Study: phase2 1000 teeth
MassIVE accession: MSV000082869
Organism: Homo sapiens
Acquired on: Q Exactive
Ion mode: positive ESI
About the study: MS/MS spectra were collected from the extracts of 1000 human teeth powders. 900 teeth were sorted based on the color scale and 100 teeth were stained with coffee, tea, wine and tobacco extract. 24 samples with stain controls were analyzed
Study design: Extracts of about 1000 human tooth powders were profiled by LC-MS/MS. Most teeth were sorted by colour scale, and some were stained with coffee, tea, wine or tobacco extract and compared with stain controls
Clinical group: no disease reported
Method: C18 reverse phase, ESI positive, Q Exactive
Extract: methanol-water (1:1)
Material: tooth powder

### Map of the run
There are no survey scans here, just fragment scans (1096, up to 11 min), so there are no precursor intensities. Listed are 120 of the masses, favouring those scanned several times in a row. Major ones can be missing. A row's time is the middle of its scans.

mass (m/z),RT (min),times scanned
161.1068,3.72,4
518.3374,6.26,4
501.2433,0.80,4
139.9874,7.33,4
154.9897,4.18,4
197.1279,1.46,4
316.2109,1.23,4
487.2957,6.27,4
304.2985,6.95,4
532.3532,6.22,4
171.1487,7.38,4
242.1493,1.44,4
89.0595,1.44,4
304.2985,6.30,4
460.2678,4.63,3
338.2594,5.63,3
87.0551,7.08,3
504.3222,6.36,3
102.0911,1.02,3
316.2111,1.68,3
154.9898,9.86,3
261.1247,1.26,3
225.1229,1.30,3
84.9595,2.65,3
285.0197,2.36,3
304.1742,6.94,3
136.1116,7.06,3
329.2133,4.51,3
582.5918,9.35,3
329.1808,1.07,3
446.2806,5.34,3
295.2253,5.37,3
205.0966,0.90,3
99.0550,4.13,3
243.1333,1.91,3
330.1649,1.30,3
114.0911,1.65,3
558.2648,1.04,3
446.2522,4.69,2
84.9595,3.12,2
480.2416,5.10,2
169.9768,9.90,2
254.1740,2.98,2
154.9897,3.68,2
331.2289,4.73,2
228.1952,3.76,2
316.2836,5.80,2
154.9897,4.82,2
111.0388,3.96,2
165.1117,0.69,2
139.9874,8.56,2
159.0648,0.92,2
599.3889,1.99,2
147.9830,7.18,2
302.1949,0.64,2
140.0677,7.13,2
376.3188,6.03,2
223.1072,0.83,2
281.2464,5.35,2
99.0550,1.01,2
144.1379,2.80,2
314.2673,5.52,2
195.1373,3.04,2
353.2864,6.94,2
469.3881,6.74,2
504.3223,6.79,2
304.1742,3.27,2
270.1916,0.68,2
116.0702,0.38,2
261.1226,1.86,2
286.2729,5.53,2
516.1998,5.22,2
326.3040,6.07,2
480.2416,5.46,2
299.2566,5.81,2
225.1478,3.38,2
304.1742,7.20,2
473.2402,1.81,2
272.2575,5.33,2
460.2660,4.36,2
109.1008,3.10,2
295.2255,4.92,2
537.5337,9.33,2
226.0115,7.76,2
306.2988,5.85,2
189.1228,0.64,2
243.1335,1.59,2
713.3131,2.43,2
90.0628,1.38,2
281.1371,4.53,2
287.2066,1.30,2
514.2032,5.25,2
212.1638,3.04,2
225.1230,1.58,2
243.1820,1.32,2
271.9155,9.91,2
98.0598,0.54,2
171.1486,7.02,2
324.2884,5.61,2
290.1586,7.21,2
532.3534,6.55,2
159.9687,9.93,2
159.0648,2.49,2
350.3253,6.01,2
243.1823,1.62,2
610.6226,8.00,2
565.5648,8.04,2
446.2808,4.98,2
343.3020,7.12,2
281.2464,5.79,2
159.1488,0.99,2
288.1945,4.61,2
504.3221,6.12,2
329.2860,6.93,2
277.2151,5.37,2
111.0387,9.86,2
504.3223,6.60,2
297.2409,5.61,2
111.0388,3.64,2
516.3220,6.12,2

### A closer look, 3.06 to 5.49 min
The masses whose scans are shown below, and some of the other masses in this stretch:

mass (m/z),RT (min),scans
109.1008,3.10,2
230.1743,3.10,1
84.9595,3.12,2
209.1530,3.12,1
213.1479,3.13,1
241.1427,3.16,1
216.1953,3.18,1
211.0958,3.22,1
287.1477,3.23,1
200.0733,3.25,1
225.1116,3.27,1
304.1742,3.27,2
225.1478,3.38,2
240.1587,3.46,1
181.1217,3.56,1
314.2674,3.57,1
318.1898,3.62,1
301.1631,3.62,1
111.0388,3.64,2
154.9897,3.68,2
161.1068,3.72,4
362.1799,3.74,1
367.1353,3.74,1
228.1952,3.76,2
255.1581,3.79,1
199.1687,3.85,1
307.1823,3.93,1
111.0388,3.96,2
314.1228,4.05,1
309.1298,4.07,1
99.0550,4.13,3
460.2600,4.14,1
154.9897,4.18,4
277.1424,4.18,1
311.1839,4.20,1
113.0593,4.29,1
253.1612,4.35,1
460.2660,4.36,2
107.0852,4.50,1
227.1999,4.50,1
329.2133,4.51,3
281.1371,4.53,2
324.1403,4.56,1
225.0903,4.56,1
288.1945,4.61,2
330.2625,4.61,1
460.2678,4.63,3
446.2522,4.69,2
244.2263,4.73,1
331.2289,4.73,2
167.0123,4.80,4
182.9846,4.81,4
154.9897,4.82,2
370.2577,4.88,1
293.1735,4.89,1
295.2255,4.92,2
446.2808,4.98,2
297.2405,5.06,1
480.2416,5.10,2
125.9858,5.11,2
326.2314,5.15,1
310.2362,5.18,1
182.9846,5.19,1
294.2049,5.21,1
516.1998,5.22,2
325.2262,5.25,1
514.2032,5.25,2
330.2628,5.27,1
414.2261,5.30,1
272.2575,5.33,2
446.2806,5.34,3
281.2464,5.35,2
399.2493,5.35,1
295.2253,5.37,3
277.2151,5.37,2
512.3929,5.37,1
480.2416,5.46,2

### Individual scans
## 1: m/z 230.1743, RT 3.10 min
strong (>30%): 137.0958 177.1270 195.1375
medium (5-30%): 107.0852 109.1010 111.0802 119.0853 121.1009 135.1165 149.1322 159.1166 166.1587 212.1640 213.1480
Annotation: Composition C12H24NO3+; not identified further. Confidence 1.00. Likely class: Lactones.
Peaks: 107.0852 C8H11+; 109.1010 C8H13+; 111.0802 C7H11O+; 119.0853 C9H11+; 121.1009 C9H13+; 135.1165 C10H15+; 137.0958 C9H13O+; 149.1322 C11H17+; 159.1166 C12H15+; 166.1587 C11H20N+ loss of CH2O2 + H2O; 177.1270 C12H17O+ loss of 2 H2O + NH3; 195.1375 C12H19O2+ loss of H2O + NH3; 212.1640 C12H22NO2+ loss of H2O; 213.1480 C12H21O3+ loss of NH3

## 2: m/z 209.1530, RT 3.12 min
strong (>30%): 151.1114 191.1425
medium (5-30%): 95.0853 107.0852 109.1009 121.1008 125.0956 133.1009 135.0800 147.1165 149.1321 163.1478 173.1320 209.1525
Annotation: Composition C13H21O2+; not identified further. Confidence 1.00.
Peaks: 95.0853 C7H11+; 107.0852 C8H11+; 109.1009 C8H13+; 121.1008 C9H13+ loss of C4H8O2; 125.0956 C8H13O+ loss of C5H8O; 133.1009 C10H13+ loss of C3H8O2; 135.0800 C9H11O+ loss of C4H10O; 147.1165 C11H15+ loss of C2H6O2; 149.1321 C11H17+ loss of C2H4O2; 151.1114 C10H15O+ loss of C3H6O; 163.1478 C12H19+ loss of CH2O2; 173.1320 C13H17+ loss of 2 H2O; 191.1425 C13H19O+ loss of H2O; 209.1525 C13H21O2+ precursor

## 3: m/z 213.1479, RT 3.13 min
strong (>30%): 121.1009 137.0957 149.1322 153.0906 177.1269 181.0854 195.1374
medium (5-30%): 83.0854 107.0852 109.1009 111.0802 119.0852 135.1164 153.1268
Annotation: C12H21O3+; most likely C12H20O3 as [M+H]+. No structure assigned. Confidence 0.96.
Peaks: 83.0854 C6H11+; 107.0852 C8H11+; 109.1009 C8H13+; 111.0802 C7H11O+; 119.0852 C9H11+; 121.1009 C9H13+ loss of C3H8O3; 135.1164 C10H15+ loss of C2H6O3; 137.0957 C9H13O+ loss of C3H8O2; 149.1322 C11H17+ loss of CH2O2 + H2O; 153.0906 C9H13O2+ loss of C3H8O; 153.1268 C10H17O+ loss of C2H4O2; 177.1269 C12H17O+ loss of 2 H2O; 195.1374 C12H19O2+ loss of H2O

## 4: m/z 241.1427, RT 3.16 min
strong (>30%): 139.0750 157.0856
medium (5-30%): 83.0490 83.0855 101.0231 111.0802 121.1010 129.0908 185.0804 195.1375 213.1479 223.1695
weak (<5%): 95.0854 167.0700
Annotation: Composition C13H21O4+; not identified further. Confidence 0.98.
Peaks: 83.0490 C5H7O+; 83.0855 C6H11+; 95.0854 C7H11+; 101.0231 C4H5O3+; 111.0802 C7H11O+; 121.1010 C9H13+; 129.0908 C7H13O2+; 139.0750 C8H11O2+; 157.0856 C8H13O3+ loss of C5H8O; 167.0700 C9H11O3+ loss of C4H10O; 185.0804 C9H13O4+ loss of C4H8; 195.1375 C12H19O2+ loss of CH2O2; 213.1479 C12H21O3+ loss of CO

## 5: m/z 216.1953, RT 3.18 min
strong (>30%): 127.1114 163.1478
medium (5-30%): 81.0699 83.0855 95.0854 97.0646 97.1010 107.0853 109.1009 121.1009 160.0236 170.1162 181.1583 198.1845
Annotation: Composition C12H26NO2+; not identified further. Confidence 1.00.
Peaks: 81.0699 C6H9+; 83.0855 C6H11+; 95.0854 C7H11+; 97.0646 C6H9O+; 97.1010 C7H13+; 107.0853 C8H11+; 109.1009 C8H13+; 121.1009 C9H13+; 127.1114 C8H15O+ loss of C4H11NO; 163.1478 C12H19+ loss of 2 H2O + NH3; 181.1583 C12H21O+ loss of H2O + NH3; 198.1845 C12H24NO+ loss of H2O

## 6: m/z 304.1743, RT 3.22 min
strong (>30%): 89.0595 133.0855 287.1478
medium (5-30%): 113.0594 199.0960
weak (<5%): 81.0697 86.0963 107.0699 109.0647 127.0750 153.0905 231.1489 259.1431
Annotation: Composition C14H26NO6+; not identified further. Confidence 0.98.
Peaks: 89.0595 C4H9O2+; 113.0594 C6H9O2+; 127.0750 C7H11O2+; 133.0855 C6H13O3+; 199.0960 C10H15O4+; 287.1478 C14H23O6+ loss of NH3

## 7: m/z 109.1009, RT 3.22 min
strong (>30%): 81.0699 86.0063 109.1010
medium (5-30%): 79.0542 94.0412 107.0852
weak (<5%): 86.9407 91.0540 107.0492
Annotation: Composition C8H13+; not identified further. Possibly formed in the source. Confidence 1.00.
Peaks: 79.0542 C6H7+ loss of C2H6; 81.0699 C6H9+ loss of C2H4; 109.1010 C8H13+ precursor

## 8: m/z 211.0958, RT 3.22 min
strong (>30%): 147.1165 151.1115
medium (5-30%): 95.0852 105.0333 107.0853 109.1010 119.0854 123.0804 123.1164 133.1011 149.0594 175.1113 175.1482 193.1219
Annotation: C11H15O4+; most likely C11H14O4 as [M+H]+. No structure assigned. Confidence 0.96.
Peaks: 95.0852 C7H11+; 105.0333 C7H5O+; 107.0853 C8H11+; 109.1010 C8H13+; 119.0854 C9H11+ loss of C2H4O4; 123.0804 C8H11O+ loss of C3H4O3; 123.1164 C9H15+ loss of C2O4; 133.1011 C10H13+ loss of CH2O4; 149.0594 C9H9O2+ loss of C2H6O2

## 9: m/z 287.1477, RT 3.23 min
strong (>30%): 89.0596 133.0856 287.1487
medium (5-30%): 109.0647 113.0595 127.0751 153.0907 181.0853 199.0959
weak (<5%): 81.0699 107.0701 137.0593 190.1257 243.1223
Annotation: The ion is best explained as C14H23O6+.
Peaks: 81.0699 C6H9+; 89.0596 C4H9O2+; 109.0647 C7H9O+; 113.0595 C6H9O2+; 127.0751 C7H11O2+; 133.0856 C6H13O3+; 137.0593 C8H9O2+; 153.0907 C9H13O2+; 181.0853 C10H13O3+; 199.0959 C10H15O4+ loss of C4H8O2; 287.1487 C14H23O6+ precursor

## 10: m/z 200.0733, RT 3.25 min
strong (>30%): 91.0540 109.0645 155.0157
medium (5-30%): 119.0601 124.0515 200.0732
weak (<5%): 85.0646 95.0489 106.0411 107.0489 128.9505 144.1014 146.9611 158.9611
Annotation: Composition C9H14NO2S+; not identified further. Confidence 1.00. Likely class: Benzene and substituted derivatives.
Peaks: 91.0540 C7H7+; 95.0489 C6H7O+; 109.0645 C7H9O+ loss of C2H5NOS; 124.0515 C7H8O2+•; 155.0157 C7H7O2S+ loss of C2H7N; 200.0732 C9H14NO2S+ precursor

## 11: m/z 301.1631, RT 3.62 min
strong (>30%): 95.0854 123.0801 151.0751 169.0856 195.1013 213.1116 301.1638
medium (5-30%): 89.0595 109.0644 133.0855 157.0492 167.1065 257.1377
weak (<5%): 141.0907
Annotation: Best ion formula, uncertain: C15H25O6+. Another ion of the same compound would help confirm this. Confidence 0.50.
Peaks: 89.0595 C4H9O2+; 95.0854 C7H11+; 109.0644 C7H9O+; 123.0801 C8H11O+; 133.0855 C6H13O3+; 151.0751 C9H11O2+; 157.0492 C7H9O4+; 167.1065 C10H15O2+; 169.0856 C9H13O3+; 195.1013 C11H15O3+; 213.1116 C11H17O4+ loss of C4H8O2; 257.1377 C13H21O5+ loss of C2H4O; 301.1638 C15H25O6+ precursor

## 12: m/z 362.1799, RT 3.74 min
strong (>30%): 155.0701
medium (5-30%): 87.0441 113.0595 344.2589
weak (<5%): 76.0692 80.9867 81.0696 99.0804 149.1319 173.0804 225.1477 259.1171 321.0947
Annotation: [M+NH4]+ of C16H24O8; best candidate, uncertain: CC1CC(=O)OC(C)CC(=O)OC(C)CC(=O)OC(C)CC(=O)O1. Confidence 0.56.
Peaks: 87.0441 C4H7O2+; 99.0804 C6H11O+; 113.0595 C6H9O2+; 155.0701 C8H11O3+; 173.0804 C8H13O4+
Structure candidates for C16H24O8 [M+NH4]+, most likely first: CC1CC(=O)OC(C)CC(=O)OC(C)CC(=O)OC(C)CC(=O)O1, p=0.56; other, p=0.44

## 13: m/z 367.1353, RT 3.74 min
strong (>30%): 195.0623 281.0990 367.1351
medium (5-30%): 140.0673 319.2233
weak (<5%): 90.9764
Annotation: Comes out with scan 12, and the two masses fit one molecule, C16H24O8, as [M+NH4]+ there and [M+Na]+ here. The ion is then C16H24NaO8+.
Peaks: 195.0623 C8H12NaO4+; 281.0990 C12H18NaO6+ loss of C4H6O2; 367.1351 C16H24NaO8+ precursor

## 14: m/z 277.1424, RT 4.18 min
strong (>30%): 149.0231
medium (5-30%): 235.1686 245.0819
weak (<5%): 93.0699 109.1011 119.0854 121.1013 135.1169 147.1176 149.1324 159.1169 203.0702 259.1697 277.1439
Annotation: Composition C16H21O4+; not identified further. Confidence 0.98. Likely class: Benzene and substituted derivatives.
Peaks: 121.1013 C9H13+; 149.0231 C8H5O3+; 277.1439 C16H21O4+ precursor

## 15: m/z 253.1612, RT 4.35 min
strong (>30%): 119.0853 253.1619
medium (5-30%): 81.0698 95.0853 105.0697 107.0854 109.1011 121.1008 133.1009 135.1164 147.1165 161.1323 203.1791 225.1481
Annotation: Best ion formula, uncertain: C15H25OS+. Confidence 0.58.
Peaks: 81.0698 C6H9+; 95.0853 C7H11+; 105.0697 C8H9+; 107.0854 C8H11+; 109.1011 C8H13+; 119.0853 C9H11+; 121.1008 C9H13+; 133.1009 C10H13+; 135.1164 C10H15+; 147.1165 C11H15+; 161.1323 C12H17+ loss of C3H8OS; 203.1791 C15H23+ loss of H2OS; 253.1619 C15H25OS+ precursor

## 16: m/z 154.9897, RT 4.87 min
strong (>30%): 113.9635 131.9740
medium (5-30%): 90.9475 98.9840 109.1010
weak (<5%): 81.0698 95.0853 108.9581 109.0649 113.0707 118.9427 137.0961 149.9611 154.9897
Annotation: Reads as inorganic or metal-containing ion. Confidence 0.80.

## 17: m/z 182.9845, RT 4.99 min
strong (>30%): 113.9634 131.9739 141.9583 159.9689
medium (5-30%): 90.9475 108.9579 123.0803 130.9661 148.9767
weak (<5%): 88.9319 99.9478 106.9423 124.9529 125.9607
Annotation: Reads as inorganic or metal-containing ion. Confidence 0.80.

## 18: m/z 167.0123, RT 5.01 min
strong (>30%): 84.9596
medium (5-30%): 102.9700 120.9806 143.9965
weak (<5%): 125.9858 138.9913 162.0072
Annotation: Reads as inorganic or metal-containing ion. Confidence 0.80.

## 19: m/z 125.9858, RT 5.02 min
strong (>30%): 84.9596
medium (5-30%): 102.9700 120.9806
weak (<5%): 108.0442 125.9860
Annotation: Likely calcium adduct ion: CaC3H4NO2+. Confidence 0.65.

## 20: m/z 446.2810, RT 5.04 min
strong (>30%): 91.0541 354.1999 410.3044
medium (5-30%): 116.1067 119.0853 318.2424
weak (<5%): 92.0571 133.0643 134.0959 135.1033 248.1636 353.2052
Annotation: Best ion formula, uncertain: C27H41ClNO2+. Confidence 0.89. Likely class: Benzene and substituted derivatives. This scan alone may not settle the call.
Peaks: 91.0541 C7H7+; 116.1067 C6H14NO+; 119.0853 C9H11+; 133.0643 C9H9O+; 318.2424 C20H32NO2+; 410.3044 C27H40NO2+ loss of HCl

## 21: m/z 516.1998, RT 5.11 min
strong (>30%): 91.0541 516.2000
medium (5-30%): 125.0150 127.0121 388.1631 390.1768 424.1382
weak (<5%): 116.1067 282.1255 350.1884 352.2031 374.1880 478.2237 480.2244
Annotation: Losses from the precursor: HCl to 480.2244. Small ions: 116.1067 C6H14NO+, 91.0541 C7H7+. Commonly read as 91.0541 (benzyl or tropylium), though other structures fit.

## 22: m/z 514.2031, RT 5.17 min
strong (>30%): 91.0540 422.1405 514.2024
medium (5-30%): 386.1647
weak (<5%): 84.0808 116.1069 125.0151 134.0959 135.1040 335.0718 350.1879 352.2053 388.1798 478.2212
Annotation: Best ion formula, uncertain: C25H33NNaO9+. Another ion of the same compound would help confirm this. Confidence 0.69.
Peaks: 91.0540 C7H7+; 335.0718 C14H16NaO8+; 422.1405 C18H25NNaO9+ loss of C7H8; 514.2024 C25H33NNaO9+ precursor

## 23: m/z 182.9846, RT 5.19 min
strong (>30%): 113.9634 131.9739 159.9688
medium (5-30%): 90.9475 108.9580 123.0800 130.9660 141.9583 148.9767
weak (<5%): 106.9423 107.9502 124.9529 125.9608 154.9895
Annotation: Reads as inorganic or metal-containing ion. Confidence 0.80.

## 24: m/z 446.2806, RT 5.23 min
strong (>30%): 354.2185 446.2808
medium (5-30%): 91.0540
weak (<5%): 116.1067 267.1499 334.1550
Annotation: [M]+ of C27H41ClNO2; best candidate, uncertain: Strepthonium A, CC(C)(C)CC(C)(C)c1ccc(OCCOCC[N+](C)(C)Cc2ccccc2)c(Cl)c1. Confidence 0.65. Likely class: Benzene and substituted derivatives.
Peaks: 91.0540 C7H7+; 267.1499 C16H24ClO+; 354.2185 C20H33ClNO2+ loss of C7H8; 446.2808 C27H41ClNO2+ precursor
Structure candidates for C27H41ClNO2 [M]+, most likely first: Strepthonium A, CC(C)(C)CC(C)(C)c1ccc(OCCOCC[N+](C)(C)Cc2ccccc2)c(Cl)c1, p=0.65; other, p=0.35

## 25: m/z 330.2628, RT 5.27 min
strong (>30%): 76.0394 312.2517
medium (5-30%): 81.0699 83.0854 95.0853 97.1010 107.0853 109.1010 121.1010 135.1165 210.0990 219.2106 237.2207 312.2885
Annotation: Level 3: C18H35NO4 | [M+H]+ | 3-hydroxyhexadecanoyl glycine or isomer | CCCCCCCCCCCCCC(O)CC(=O)NCC(=O)O Chain isomers are possible. Class: Organic acids and derivatives > Carboxylic acids and derivatives.
Peaks: 76.0394 C2H6NO2+; 81.0699 C6H9+; 83.0854 C6H11+; 95.0853 C7H11+; 97.1010 C7H13+; 107.0853 C8H11+; 109.1010 C8H13+; 121.1010 C9H13+; 135.1165 C10H15+; 219.2106 C16H27+; 237.2207 C16H29O+ loss of C2H7NO3; 312.2517 C18H34NO3+ loss of H2O

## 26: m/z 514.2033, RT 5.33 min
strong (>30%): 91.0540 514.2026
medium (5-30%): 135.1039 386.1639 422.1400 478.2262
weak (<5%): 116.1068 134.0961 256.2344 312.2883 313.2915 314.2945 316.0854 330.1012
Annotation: Composition C25H33NNaO9+; not identified further. Another ion of the same compound would help confirm this. Confidence 0.97.
Peaks: 91.0540 C7H7+; 116.1068 C6H14NO+; 134.0961 C9H12N+; 135.1039 C9H13N+•; 422.1400 C18H25NNaO9+ loss of C7H8; 514.2026 C25H33NNaO9+ precursor

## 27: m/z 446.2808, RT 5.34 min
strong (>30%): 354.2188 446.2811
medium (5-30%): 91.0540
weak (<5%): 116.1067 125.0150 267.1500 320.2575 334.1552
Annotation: [M]+ of C27H41ClNO2; best candidate, uncertain: Strepthonium A, CC(C)(C)CC(C)(C)c1ccc(OCCOCC[N+](C)(C)Cc2ccccc2)c(Cl)c1. Confidence 0.65. Likely class: Benzene and substituted derivatives.
Peaks: 91.0540 C7H7+; 125.0150 C7H6Cl+; 267.1500 C16H24ClO+; 354.2188 C20H33ClNO2+ loss of C7H8; 446.2811 C27H41ClNO2+ precursor
Structure candidates for C27H41ClNO2 [M]+, most likely first: Strepthonium A, CC(C)(C)CC(C)(C)c1ccc(OCCOCC[N+](C)(C)Cc2ccccc2)c(Cl)c1, p=0.65; other, p=0.35

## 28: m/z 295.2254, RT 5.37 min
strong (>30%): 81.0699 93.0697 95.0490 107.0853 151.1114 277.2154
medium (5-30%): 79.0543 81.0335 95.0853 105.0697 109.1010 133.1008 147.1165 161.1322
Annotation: A weak lead: FA 18:3;O, C18H30O3, [M+H]+. Confidence 0.55.
Peaks: 79.0543 C6H7+; 81.0335 C5H5O+; 81.0699 C6H9+; 93.0697 C7H9+; 95.0490 C6H7O+; 95.0853 C7H11+; 105.0697 C8H9+; 107.0853 C8H11+; 109.1010 C8H13+; 133.1008 C10H13+; 147.1165 C11H15+; 151.1114 C10H15O+; 161.1322 C12H17+; 277.2154 C18H29O2+ loss of H2O

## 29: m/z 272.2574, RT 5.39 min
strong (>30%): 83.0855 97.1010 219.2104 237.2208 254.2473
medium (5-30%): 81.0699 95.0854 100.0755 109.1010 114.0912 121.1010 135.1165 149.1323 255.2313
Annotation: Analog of 16-hydroxypalmitic acid (O=C(O)CCCCCCCCCCCCCCCO); mass difference -0.9840, +HN -O. So [M+H]+ of C16H33NO2. Reads as O replaced by NH (such as acid to amide). The link is tentative.
Peaks: 81.0699 C6H9+; 83.0855 C6H11+; 95.0854 C7H11+; 97.1010 C7H13+; 100.0755 C5H10NO+; 109.1010 C8H13+; 114.0912 C6H12NO+; 121.1010 C9H13+; 135.1165 C10H15+; 149.1323 C11H17+; 219.2104 C16H27+ loss of 2 H2O + NH3; 237.2208 C16H29O+ loss of H2O + NH3; 254.2473 C16H32NO+ loss of H2O; 255.2313 C16H31O2+ loss of NH3

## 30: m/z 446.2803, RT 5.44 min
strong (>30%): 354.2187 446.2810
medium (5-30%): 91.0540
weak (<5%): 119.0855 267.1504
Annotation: [M]+ of C27H41ClNO2; best candidate, uncertain: Strepthonium A, CC(C)(C)CC(C)(C)c1ccc(OCCOCC[N+](C)(C)Cc2ccccc2)c(Cl)c1. Confidence 0.65. Likely class: Benzene and substituted derivatives.
Peaks: 91.0540 C7H7+; 267.1504 C16H24ClO+; 354.2187 C20H33ClNO2+ loss of C7H8; 446.2810 C27H41ClNO2+ precursor
Structure candidates for C27H41ClNO2 [M]+, most likely first: Strepthonium A, CC(C)(C)CC(C)(C)c1ccc(OCCOCC[N+](C)(C)Cc2ccccc2)c(Cl)c1, p=0.65; other, p=0.35

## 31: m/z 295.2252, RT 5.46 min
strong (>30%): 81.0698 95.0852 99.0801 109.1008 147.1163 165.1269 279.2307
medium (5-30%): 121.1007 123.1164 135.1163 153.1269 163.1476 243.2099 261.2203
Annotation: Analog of FA 18:2;O; mass difference -2.0157, -H2. Ion C18H31O3+, neutral C18H30O3. Suggests two fewer hydrogens (one more ring or double bond).
Peaks: 81.0698 C6H9+; 95.0852 C7H11+; 99.0801 C6H11O+; 109.1008 C8H13+; 121.1007 C9H13+; 123.1164 C9H15+; 135.1163 C10H15+; 147.1163 C11H15+; 153.1269 C10H17O+; 163.1476 C12H19+; 165.1269 C11H17O+

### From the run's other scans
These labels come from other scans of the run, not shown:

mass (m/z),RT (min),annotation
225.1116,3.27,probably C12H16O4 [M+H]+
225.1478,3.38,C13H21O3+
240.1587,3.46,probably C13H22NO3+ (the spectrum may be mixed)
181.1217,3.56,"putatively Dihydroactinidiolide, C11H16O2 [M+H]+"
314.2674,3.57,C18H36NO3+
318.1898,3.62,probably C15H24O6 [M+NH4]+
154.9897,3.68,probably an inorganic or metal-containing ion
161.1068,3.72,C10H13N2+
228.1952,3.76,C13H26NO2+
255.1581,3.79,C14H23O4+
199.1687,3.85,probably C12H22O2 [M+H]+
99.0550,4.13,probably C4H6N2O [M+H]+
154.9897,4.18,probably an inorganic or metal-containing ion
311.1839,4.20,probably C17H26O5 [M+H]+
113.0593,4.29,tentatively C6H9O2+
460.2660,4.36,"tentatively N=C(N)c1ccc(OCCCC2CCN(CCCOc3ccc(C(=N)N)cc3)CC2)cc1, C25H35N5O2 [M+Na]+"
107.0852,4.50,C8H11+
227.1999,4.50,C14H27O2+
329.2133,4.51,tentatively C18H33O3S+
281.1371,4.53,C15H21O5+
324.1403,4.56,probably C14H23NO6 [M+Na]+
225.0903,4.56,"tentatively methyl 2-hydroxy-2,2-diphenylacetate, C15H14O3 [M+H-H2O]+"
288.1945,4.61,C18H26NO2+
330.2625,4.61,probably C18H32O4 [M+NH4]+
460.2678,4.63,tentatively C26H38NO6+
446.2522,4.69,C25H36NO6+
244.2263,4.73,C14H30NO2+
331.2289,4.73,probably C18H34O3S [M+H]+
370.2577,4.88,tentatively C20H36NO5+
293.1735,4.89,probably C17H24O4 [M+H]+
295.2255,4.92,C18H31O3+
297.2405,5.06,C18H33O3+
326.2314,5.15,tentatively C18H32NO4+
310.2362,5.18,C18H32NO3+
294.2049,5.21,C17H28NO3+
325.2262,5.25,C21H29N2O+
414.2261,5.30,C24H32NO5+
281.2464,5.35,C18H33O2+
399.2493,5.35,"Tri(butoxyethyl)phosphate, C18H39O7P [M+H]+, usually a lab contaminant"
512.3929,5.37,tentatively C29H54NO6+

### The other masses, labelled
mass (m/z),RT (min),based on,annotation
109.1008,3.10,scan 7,C8H13+
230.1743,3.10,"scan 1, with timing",probably [M+NH4]+ of the molecule that gives 213.1479 (C12H20O3)
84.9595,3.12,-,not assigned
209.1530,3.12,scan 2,C13H21O2+
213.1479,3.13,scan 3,probably C12H20O3 [M+H]+
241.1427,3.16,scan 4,C13H21O4+
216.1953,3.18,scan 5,C12H26NO2+
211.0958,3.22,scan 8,probably C11H14O4 [M+H]+
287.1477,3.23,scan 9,C14H23O6+
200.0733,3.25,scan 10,C9H14NO2S+
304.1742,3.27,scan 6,C14H26NO6+
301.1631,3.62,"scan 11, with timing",probably [M+H]+ of the molecule that gives 318.1898 (C15H24O6)
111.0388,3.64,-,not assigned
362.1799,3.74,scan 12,"tentatively CC1CC(=O)OC(C)CC(=O)OC(C)CC(=O)OC(C)CC(=O)O1, C16H24O8 [M+NH4]+"
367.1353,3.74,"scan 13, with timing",probably [M+Na]+ of the molecule that gives 362.1799 (tentatively CC1CC(=O)OC(C)CC(=O)OC(C)CC(=O)OC(C)CC(=O)O1)
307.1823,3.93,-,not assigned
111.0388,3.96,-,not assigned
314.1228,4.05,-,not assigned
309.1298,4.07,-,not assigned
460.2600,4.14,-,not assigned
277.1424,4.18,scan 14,C16H21O4+
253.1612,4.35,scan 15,tentatively C15H25OS+
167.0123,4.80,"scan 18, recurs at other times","probably an inorganic or metal-containing ion (perhaps background, or a peak's tail)"
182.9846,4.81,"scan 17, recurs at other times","probably an inorganic or metal-containing ion (perhaps background, or a peak's tail)"
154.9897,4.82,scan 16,probably an inorganic or metal-containing ion
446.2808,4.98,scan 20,tentatively C27H41ClNO2+
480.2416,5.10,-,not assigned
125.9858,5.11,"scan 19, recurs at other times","probably a calcium adduct ion (perhaps background, or a peak's tail)"
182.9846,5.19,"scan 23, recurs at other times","probably an inorganic or metal-containing ion (perhaps background, or a peak's tail)"
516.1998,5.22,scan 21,not assigned
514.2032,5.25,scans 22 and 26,tentatively C25H33NNaO9+
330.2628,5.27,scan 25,"tentatively 3-hydroxyhexadecanoyl glycine or an isomer, C18H35NO4 [M+H]+"
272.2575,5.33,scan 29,probably C16H33NO2 [M+H]+
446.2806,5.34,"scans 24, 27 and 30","tentatively Strepthonium A, C27H41ClNO2 [M]+"
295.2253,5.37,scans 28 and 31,"tentatively FA 18:3;O, C18H30O3 [M+H]+"
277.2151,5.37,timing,probably [M+H-H2O]+ of the molecule that gives 295.2253 (tentatively FA 18:3;O)
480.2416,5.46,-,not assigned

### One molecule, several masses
- At 3.13 min, 2 masses probably come from one molecule, C12H20O3: 213.1479 [M+H]+ and 230.1743 [M+NH4]+.
- At 3.62 min, 2 masses probably come from one molecule, C15H24O6: 318.1898 [M+NH4]+ and 301.1631 [M+H]+.
- At 3.74 min, 2 masses probably come from one molecule, tentatively CC1CC(=O)OC(C)CC(=O)OC(C)CC(=O)OC(C)CC(=O)O1 (C16H24O8): 362.1799 [M+NH4]+ and 367.1353 [M+Na]+.
- At 5.37 min, 2 masses probably come from one molecule, tentatively FA 18:3;O (C18H30O3): 295.2253 [M+H]+ and 277.2151 [M+H-H2O]+.